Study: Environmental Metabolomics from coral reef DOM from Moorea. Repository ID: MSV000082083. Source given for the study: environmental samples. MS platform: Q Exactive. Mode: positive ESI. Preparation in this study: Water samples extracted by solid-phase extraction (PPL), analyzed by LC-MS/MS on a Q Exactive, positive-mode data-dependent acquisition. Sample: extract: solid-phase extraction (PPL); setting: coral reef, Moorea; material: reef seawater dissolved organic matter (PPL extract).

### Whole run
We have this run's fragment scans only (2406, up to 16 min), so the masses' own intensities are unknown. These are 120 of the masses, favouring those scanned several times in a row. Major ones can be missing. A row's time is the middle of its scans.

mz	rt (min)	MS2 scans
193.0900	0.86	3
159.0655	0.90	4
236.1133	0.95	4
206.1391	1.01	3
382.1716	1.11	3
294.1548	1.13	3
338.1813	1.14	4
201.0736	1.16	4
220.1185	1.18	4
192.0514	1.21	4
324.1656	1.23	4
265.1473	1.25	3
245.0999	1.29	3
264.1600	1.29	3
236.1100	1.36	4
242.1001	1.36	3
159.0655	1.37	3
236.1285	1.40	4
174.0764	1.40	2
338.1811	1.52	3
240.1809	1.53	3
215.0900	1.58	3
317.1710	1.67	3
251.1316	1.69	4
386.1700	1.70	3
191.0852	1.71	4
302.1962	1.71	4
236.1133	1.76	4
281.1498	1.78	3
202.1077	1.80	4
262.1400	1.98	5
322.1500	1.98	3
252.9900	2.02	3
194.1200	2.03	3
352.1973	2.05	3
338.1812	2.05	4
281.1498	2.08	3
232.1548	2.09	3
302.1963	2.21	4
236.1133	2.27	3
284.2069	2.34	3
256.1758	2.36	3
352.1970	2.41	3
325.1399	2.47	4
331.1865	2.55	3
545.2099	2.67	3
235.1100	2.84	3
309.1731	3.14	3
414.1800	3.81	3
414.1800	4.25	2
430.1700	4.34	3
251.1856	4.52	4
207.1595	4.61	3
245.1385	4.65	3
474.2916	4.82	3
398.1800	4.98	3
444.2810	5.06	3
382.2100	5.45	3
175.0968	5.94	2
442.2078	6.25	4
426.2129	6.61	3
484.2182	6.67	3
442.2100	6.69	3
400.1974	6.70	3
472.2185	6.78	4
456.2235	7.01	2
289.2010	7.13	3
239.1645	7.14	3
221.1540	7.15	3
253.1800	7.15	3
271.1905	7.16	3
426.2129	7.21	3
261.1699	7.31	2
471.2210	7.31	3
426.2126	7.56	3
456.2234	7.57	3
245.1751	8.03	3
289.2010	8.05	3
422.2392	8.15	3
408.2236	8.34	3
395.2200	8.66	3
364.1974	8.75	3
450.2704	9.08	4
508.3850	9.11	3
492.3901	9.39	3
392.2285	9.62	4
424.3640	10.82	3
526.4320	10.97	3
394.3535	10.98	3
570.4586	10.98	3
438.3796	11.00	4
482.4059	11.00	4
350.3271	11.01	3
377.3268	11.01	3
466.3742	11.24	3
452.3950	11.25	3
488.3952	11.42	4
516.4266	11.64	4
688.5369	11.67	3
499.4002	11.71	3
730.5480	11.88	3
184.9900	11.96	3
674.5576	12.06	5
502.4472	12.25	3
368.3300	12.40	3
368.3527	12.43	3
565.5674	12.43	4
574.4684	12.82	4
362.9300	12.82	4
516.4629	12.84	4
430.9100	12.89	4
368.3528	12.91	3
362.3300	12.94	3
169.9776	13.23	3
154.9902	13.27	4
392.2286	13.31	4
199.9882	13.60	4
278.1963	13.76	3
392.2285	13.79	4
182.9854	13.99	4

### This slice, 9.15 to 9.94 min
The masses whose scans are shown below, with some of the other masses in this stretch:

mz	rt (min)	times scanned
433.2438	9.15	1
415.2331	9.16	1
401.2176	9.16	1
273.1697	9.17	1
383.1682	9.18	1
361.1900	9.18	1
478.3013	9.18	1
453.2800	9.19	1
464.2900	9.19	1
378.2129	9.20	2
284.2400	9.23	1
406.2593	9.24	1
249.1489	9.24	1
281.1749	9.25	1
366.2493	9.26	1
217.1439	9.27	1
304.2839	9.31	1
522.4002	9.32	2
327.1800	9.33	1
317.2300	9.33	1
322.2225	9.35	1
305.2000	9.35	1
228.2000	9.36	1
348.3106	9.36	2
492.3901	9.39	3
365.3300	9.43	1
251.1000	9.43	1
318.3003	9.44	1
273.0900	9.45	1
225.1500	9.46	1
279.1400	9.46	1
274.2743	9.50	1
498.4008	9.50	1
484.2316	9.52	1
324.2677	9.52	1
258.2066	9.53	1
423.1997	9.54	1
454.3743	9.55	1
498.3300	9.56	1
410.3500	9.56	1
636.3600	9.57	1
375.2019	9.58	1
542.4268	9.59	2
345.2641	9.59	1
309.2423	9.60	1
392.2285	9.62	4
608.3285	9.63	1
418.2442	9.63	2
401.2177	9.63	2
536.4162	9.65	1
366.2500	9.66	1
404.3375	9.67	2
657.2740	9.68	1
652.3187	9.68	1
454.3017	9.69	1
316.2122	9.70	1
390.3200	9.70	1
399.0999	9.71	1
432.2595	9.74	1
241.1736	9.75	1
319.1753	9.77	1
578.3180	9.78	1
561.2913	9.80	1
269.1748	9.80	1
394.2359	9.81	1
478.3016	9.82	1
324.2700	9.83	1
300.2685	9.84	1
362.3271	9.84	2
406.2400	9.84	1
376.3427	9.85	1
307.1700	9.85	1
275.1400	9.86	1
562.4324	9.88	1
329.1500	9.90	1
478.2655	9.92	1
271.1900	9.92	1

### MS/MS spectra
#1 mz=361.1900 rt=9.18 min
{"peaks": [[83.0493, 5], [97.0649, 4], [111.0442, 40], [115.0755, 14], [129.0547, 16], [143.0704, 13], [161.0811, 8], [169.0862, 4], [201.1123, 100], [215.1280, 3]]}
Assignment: Small ions: 161.0811 C7H13O4+, 143.0704 C7H11O3+, 129.0547 C6H9O3+, 115.0755 C6H11O2+, 111.0442 C6H7O2+.

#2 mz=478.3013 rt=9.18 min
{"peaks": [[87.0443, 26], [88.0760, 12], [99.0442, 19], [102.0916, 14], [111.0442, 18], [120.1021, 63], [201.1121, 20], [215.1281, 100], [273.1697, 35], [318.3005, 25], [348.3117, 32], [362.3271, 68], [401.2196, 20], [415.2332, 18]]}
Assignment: Ion formula probably C23H44NO9+. Confidence 0.82.

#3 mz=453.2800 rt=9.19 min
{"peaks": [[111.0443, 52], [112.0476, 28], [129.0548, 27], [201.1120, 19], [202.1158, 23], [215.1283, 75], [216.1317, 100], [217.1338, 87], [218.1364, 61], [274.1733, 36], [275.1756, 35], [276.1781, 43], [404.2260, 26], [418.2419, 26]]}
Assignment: Losses from the precursor: H2O + NH3 to 418.2419. Small ions: 129.0548 C6H9O3+, 111.0443 C6H7O2+.

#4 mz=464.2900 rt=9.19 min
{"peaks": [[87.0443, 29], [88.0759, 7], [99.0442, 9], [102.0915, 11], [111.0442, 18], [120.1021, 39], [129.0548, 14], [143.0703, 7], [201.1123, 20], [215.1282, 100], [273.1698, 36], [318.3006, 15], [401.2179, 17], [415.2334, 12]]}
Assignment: Small ions: 129.0548 C6H9O3+, 120.1021 C5H14NO2+, 111.0442 C6H7O2+, 102.0915 C5H12NO+, 87.0443 C4H7O2+.

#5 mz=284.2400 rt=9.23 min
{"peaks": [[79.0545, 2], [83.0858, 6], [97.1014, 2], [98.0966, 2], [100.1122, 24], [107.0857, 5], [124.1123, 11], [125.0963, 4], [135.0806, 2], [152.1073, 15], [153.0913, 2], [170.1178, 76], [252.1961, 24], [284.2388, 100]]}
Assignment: Small ions: 124.1123 C8H14N+, 100.1122 C6H14N+, 83.0858 C6H11+.

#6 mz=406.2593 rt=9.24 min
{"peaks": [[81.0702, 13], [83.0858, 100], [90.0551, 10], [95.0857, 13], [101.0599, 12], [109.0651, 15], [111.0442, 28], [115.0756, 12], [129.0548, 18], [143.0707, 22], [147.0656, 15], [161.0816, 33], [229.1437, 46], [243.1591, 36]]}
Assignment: Ion formula probably C23H36NO5+. Confidence 0.84.

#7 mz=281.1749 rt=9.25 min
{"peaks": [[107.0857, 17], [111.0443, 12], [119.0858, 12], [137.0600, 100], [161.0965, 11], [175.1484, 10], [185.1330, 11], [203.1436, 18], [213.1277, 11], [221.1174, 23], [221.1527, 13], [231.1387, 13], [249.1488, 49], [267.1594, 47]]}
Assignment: Losses from the precursor: CH4O to 249.1488, C2H4O2 to 221.1527. Likely formula C16H24O4 ([M+H]+, ion C16H25O4+). Confidence 0.85.

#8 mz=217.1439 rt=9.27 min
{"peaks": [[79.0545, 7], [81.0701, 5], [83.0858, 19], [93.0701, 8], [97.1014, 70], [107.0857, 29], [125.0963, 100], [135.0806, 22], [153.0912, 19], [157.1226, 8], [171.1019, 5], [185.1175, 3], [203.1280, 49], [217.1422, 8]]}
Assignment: [M+H]+ of C11H20O4, probably Dimethyl azelate, COC(=O)CCCCCCCC(=O)OC. Confidence 0.71.
Ranked candidates for C11H20O4 [M+H]+: 0.71 Dimethyl azelate, COC(=O)CCCCCCCC(=O)OC; 0.04 10-Methoxy-10-oxodecanoic acid, COC(=O)CCCCCCCCC(=O)O; 0.25 none of these

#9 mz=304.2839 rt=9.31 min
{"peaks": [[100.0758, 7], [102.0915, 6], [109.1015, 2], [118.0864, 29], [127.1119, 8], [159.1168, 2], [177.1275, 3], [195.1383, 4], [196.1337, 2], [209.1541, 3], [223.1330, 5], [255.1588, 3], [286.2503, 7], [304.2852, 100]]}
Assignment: Ion formula probably C17H38NO3+. Confidence 0.89.

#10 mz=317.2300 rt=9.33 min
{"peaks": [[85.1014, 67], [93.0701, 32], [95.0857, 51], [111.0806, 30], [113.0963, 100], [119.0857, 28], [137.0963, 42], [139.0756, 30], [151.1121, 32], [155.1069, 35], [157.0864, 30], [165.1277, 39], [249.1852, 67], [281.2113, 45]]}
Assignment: Small ions: 113.0963 C7H13O+, 111.0806 C7H11O+, 95.0857 C7H11+, 93.0701 C7H9+, 85.1014 C6H13+.

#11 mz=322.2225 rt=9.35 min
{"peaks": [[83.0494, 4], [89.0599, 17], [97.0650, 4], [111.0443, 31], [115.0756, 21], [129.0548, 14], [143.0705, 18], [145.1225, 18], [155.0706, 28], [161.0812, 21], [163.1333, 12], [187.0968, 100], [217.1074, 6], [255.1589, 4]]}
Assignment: Assigned ions: 161.0812 C7H13O4+, 155.0706 C8H11O3+, 145.1225 C8H17O2+, 143.0705 C7H11O3+, 115.0756 C6H11O2+, 111.0443 C6H7O2+. Composition C15H32NO6+; not identified further. Confidence 1.00.

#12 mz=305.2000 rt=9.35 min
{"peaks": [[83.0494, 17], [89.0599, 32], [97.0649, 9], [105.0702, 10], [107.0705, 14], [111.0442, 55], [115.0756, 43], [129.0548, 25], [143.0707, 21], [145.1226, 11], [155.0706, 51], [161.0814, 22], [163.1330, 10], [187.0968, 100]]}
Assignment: Small ions: 145.1226 C8H17O2+, 115.0756 C6H11O2+, 105.0702 C8H9+, 89.0599 C4H9O2+, 83.0494 C5H7O+. Commonly read as 89.0599 (polyethylene glycol unit), though other structures fit.

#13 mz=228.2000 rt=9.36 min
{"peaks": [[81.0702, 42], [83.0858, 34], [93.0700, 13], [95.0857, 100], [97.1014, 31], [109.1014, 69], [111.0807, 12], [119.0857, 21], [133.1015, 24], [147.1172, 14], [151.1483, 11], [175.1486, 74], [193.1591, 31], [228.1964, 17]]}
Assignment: Unassigned.

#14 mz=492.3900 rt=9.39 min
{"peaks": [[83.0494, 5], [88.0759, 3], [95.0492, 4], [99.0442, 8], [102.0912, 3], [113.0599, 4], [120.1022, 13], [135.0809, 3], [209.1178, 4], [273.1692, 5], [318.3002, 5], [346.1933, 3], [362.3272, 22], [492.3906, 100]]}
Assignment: Likely formula C26H54NO7 ([M]+, ion C26H54NO7+). Confidence 0.74.

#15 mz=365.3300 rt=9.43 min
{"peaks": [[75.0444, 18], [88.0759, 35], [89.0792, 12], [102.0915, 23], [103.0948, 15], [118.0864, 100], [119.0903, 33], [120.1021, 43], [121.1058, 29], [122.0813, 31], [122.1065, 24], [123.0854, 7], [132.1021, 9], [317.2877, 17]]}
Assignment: Small ions: 122.0813 C4H12NO3+, 120.1021 C5H14NO2+, 118.0864 C5H12NO2+, 102.0915 C5H12NO+, 88.0759 C4H10NO+.

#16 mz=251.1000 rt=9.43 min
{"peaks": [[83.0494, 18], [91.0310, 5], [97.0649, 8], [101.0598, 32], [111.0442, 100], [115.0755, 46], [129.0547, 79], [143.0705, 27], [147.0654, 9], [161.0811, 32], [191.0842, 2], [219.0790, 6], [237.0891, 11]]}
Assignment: Small ions: 161.0811 C7H13O4+, 129.0547 C6H9O3+, 115.0755 C6H11O2+, 111.0442 C6H7O2+, 101.0598 C5H9O2+.

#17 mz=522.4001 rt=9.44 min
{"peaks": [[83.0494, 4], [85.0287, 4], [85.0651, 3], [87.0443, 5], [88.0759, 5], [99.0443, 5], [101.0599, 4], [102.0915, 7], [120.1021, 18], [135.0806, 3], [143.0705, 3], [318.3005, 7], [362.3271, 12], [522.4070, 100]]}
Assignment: Small ions: 120.1021 C5H14NO2+, 102.0915 C5H12NO+, 99.0443 C5H7O2+, 88.0759 C4H10NO+, 87.0443 C4H7O2+. Formula candidates: C27H56NO8+ 0.74.

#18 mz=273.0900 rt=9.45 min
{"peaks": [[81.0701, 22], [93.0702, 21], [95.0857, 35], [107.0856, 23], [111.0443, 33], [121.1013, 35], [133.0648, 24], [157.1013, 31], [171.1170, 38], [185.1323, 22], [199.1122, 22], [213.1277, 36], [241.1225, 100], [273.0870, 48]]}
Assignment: Small ions: 121.1013 C9H13+, 111.0443 C6H7O2+, 107.0856 C8H11+, 95.0857 C7H11+, 81.0701 C6H9+.

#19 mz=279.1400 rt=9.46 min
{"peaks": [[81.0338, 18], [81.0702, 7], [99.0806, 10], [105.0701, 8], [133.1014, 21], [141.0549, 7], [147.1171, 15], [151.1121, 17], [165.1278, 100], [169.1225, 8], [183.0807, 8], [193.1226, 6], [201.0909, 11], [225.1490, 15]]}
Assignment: Small ions: 165.1278 C11H17O+, 151.1121 C10H15O+, 147.1171 C11H15+, 133.1014 C10H13+, 81.0338 C5H5O+.

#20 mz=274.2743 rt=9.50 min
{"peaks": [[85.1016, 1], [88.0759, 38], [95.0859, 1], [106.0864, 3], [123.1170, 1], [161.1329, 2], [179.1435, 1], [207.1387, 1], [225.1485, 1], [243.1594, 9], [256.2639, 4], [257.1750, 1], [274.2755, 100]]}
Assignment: Losses from the precursor: H2O to 256.2639. Fragment formulas: 256.2639 C16H34NO+, 88.0759 C4H10NO+. Composition C16H36NO2+; not identified further. Confidence 1.00.

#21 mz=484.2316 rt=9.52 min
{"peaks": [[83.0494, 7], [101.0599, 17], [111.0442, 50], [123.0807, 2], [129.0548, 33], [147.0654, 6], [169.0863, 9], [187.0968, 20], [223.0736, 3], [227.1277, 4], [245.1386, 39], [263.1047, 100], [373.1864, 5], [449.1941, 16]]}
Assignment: Losses from the precursor: H2O + NH3 to 449.1941. Ion formula probably C22H39KNO8+. This ion alone may not settle the call. Confidence 0.55.

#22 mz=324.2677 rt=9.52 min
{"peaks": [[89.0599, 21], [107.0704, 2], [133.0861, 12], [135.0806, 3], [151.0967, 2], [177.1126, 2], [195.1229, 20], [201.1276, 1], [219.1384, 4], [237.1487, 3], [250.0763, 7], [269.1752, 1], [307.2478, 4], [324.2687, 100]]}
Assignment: Small ions: 107.0704 C4H11O3+, 89.0599 C4H9O2+. Commonly read as 89.0599 (polyethylene glycol unit), though other structures fit.

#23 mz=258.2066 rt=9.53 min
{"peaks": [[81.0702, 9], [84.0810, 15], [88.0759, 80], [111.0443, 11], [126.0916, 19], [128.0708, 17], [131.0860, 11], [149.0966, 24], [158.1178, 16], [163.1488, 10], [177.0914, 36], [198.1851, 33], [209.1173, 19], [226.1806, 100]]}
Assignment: Losses from the precursor: CH4O to 226.1806, C2H4O2 to 198.1851. Fragment formulas: 226.1806 C13H24NO2+, 198.1851 C12H24NO+, 88.0759 C4H10NO+. Likely formula C14H27NO3 ([M+H]+, ion C14H28NO3+). Confidence 0.83.

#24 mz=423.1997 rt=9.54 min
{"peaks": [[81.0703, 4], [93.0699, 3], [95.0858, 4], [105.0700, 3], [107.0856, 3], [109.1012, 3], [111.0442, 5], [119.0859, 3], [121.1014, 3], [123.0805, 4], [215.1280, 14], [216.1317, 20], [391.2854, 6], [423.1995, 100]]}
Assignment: Likely formula C20H32O8 ([M+Na]+, ion C20H32NaO8+). This ion alone may not settle the call. Confidence 0.75.

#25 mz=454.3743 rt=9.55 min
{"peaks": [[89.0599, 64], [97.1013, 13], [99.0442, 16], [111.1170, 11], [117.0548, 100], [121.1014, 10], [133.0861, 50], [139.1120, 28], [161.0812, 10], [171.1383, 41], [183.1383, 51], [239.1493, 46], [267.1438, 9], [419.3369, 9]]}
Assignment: Assigned product ions: 239.1493 C10H23O6+, 183.1383 C11H19O2+, 171.1383 C10H19O2+, 133.0861 C6H13O3+, 117.0548 C5H9O3+, 89.0599 C4H9O2+. [M+NH4]+ of C23H48O7; a weak lead is CCCCCCCCCCCOCCOCCOCCOCCOCCOCCO or something close to it. Confidence 0.52.

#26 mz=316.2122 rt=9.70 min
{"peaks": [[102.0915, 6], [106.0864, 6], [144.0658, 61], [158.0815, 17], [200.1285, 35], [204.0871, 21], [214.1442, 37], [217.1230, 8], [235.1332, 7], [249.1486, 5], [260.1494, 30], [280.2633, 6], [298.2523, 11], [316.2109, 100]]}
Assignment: Losses from the precursor: C4H8 to 260.1494. Likely formula C16H29NO5 ([M+H]+, ion C16H30NO5+). Confidence 0.72.

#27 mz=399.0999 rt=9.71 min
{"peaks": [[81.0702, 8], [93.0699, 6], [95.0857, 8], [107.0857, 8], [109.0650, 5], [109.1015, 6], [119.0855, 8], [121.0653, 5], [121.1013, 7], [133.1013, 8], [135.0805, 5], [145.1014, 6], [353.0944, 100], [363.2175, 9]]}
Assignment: Losses from the precursor: CH2O2 to 353.0944. Ion formula probably C21H20O6P+. Confidence 0.59.

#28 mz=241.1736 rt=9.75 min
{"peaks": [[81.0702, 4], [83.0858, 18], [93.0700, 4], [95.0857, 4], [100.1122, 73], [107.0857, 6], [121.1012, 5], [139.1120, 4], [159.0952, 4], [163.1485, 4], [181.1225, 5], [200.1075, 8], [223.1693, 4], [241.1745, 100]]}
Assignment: [M+H]+ of C13H24N2S; a weak lead is N,N'-Dicyclohexylthiourea, S=C(NC1CCCCC1)NC1CCCCC1 or something close to it. Confidence 0.59.
Ranked candidates for C13H24N2S [M+H]+: 0.41 N,N'-Dicyclohexylthiourea, S=C(NC1CCCCC1)NC1CCCCC1; 0.59 none of these

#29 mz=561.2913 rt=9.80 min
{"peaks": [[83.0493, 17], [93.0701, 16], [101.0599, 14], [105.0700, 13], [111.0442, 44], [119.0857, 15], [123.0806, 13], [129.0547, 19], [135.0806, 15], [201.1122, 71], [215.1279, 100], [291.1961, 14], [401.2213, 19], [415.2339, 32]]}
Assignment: Losses from the precursor: C6H10O4 to 415.2339. Ion formula probably C27H45O12+. This ion alone may not settle the call. Confidence 0.72.

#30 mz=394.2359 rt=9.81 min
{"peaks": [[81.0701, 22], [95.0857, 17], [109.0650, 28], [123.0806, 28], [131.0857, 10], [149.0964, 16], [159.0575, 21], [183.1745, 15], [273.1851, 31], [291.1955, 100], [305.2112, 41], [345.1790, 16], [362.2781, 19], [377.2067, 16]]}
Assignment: Ion formula probably C19H37ClNO5+. Confidence 0.88.

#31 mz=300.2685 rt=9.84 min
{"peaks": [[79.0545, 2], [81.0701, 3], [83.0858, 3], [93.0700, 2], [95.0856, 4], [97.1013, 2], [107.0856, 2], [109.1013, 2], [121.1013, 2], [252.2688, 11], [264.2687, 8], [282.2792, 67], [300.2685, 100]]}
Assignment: Small ions: 95.0856 C7H11+, 81.0701 C6H9+.

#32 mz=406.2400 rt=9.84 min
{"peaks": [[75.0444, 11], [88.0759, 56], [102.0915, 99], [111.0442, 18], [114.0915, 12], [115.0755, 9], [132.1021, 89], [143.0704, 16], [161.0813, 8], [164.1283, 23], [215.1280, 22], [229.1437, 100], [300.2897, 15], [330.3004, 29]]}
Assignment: Small ions: 164.1283 C7H18NO3+, 132.1021 C6H14NO2+, 111.0442 C6H7O2+, 102.0915 C5H12NO+, 88.0759 C4H10NO+.

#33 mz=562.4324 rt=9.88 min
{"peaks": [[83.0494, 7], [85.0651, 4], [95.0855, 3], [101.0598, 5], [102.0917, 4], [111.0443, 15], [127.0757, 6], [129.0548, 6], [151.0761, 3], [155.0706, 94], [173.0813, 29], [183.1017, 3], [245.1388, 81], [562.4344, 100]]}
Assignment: Small ions: 173.0813 C8H13O4+, 155.0706 C8H11O3+, 129.0548 C6H9O3+, 111.0443 C6H7O2+, 83.0494 C5H7O+. Formula candidates: C30H60NO8+ 0.87.

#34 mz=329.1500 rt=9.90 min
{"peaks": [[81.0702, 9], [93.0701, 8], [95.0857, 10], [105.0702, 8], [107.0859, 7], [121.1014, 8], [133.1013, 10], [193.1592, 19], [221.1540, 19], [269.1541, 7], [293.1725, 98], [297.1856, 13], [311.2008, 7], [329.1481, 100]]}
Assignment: Losses from the precursor: HCl to 293.1725. Small ions: 133.1013 C10H13+, 121.1014 C9H13+, 95.0857 C7H11+, 93.0701 C7H9+, 81.0702 C6H9+.

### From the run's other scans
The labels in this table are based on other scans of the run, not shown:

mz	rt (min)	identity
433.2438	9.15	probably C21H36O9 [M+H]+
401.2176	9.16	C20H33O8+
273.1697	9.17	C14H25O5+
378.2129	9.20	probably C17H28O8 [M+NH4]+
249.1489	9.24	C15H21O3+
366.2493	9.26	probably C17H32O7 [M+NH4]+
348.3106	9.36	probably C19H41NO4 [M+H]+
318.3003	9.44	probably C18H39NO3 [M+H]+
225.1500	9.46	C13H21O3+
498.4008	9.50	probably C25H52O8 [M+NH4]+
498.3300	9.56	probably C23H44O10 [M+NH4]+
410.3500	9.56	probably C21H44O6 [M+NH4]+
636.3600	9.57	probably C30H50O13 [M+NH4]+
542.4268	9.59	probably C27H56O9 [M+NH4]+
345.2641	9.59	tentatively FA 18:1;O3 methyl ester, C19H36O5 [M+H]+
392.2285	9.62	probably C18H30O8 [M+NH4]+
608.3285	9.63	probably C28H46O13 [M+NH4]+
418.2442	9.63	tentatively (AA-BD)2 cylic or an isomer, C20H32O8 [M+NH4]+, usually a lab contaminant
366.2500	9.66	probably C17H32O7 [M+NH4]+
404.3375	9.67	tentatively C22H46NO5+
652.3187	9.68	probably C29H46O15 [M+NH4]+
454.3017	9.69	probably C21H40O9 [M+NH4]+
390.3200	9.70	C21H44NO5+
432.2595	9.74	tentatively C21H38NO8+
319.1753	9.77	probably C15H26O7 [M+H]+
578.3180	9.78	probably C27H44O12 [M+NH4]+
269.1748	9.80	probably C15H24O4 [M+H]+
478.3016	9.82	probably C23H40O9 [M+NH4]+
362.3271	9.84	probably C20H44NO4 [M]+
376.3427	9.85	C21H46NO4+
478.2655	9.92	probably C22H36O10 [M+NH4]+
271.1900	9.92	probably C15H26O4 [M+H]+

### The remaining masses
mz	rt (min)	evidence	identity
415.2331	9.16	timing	probably [M+H-H2O]+ of the molecule that gives 433.2438 (C21H36O9)
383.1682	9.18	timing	probably [M+Na]+ of the molecule that gives 378.2129 (C17H28O8)
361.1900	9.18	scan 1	unknown
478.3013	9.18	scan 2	tentatively C23H44NO9+
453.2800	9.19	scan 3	unknown
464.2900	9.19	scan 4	unknown
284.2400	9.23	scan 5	unknown
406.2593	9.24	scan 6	tentatively C23H36NO5+
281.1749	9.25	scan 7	probably C16H24O4 [M+H]+
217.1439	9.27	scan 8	likely Dimethyl azelate, C11H20O4 [M+H]+
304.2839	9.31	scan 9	tentatively C17H38NO3+
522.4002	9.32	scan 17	unknown
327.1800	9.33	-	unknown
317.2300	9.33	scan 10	unknown
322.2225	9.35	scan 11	C15H32NO6+
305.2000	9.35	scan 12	unknown
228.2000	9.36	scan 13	unknown
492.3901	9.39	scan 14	probably C26H54NO7 [M]+
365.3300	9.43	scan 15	unknown
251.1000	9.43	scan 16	unknown
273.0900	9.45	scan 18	unknown
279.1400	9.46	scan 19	unknown
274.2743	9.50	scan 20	C16H36NO2+
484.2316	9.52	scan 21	tentatively C22H39KNO8+
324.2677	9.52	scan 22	unknown
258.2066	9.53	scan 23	probably C14H27NO3 [M+H]+
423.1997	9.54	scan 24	probably C20H32O8 [M+Na]+
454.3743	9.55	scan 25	tentatively CCCCCCCCCCCOCCOCCOCCOCCOCCOCCO or an isomer, C23H48O7 [M+NH4]+, usually a lab contaminant
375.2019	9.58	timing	probably [M+H]+ of the molecule that gives 392.2285 (C18H30O8)
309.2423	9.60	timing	probably [M+H-2H2O]+ of the molecule that gives 345.2641 (tentatively FA 18:1;O3 methyl ester)
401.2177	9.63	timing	probably [M+H]+ of the molecule that gives 418.2442 (tentatively (AA-BD)2 cylic or an isomer), usually a lab contaminant
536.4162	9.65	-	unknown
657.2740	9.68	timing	probably [M+Na]+ of the molecule that gives 652.3187 (C29H46O15)
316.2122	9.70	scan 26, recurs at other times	probably C16H29NO5 [M+H]+ (perhaps background, or a peak's tail)
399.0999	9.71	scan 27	tentatively C21H20O6P+
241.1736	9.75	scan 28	tentatively N,N'-Dicyclohexylthiourea or an isomer, C13H24N2S [M+H]+, usually a lab contaminant
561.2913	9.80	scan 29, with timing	probably [M+H]+ of the molecule that gives 578.3180 (C27H44O12)
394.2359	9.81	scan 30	tentatively C19H37ClNO5+
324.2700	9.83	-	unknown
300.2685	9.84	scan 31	unknown
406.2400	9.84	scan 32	unknown
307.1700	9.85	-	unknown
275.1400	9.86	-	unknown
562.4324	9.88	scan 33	unknown
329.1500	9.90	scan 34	unknown

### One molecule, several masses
- At 9.15 min, 2 masses probably come from one molecule, C21H36O9: 433.2438 [M+H]+ and 415.2331 [M+H-H2O]+.
- At 9.20 min, 2 masses probably come from one molecule, C17H28O8: 378.2129 [M+NH4]+ and 383.1682 [M+Na]+.
- At 9.59 min, 2 masses probably come from one molecule, tentatively FA 18:1;O3 methyl ester (C19H36O5): 345.2641 [M+H]+ and 309.2423 [M+H-2H2O]+.
- At 9.62 min, 2 masses probably come from one molecule, C18H30O8: 392.2285 [M+NH4]+ and 375.2019 [M+H]+.
- At 9.63 min, 2 masses probably come from one molecule, tentatively (AA-BD)2 cylic or an isomer (C20H32O8), usually a lab contaminant: 418.2442 [M+NH4]+ and 401.2177 [M+H]+.
- At 9.68 min, 2 masses probably come from one molecule, C29H46O15: 652.3187 [M+NH4]+ and 657.2740 [M+Na]+.
- At 9.78 min, 2 masses probably come from one molecule, C27H44O12: 578.3180 [M+NH4]+ and 561.2913 [M+H]+.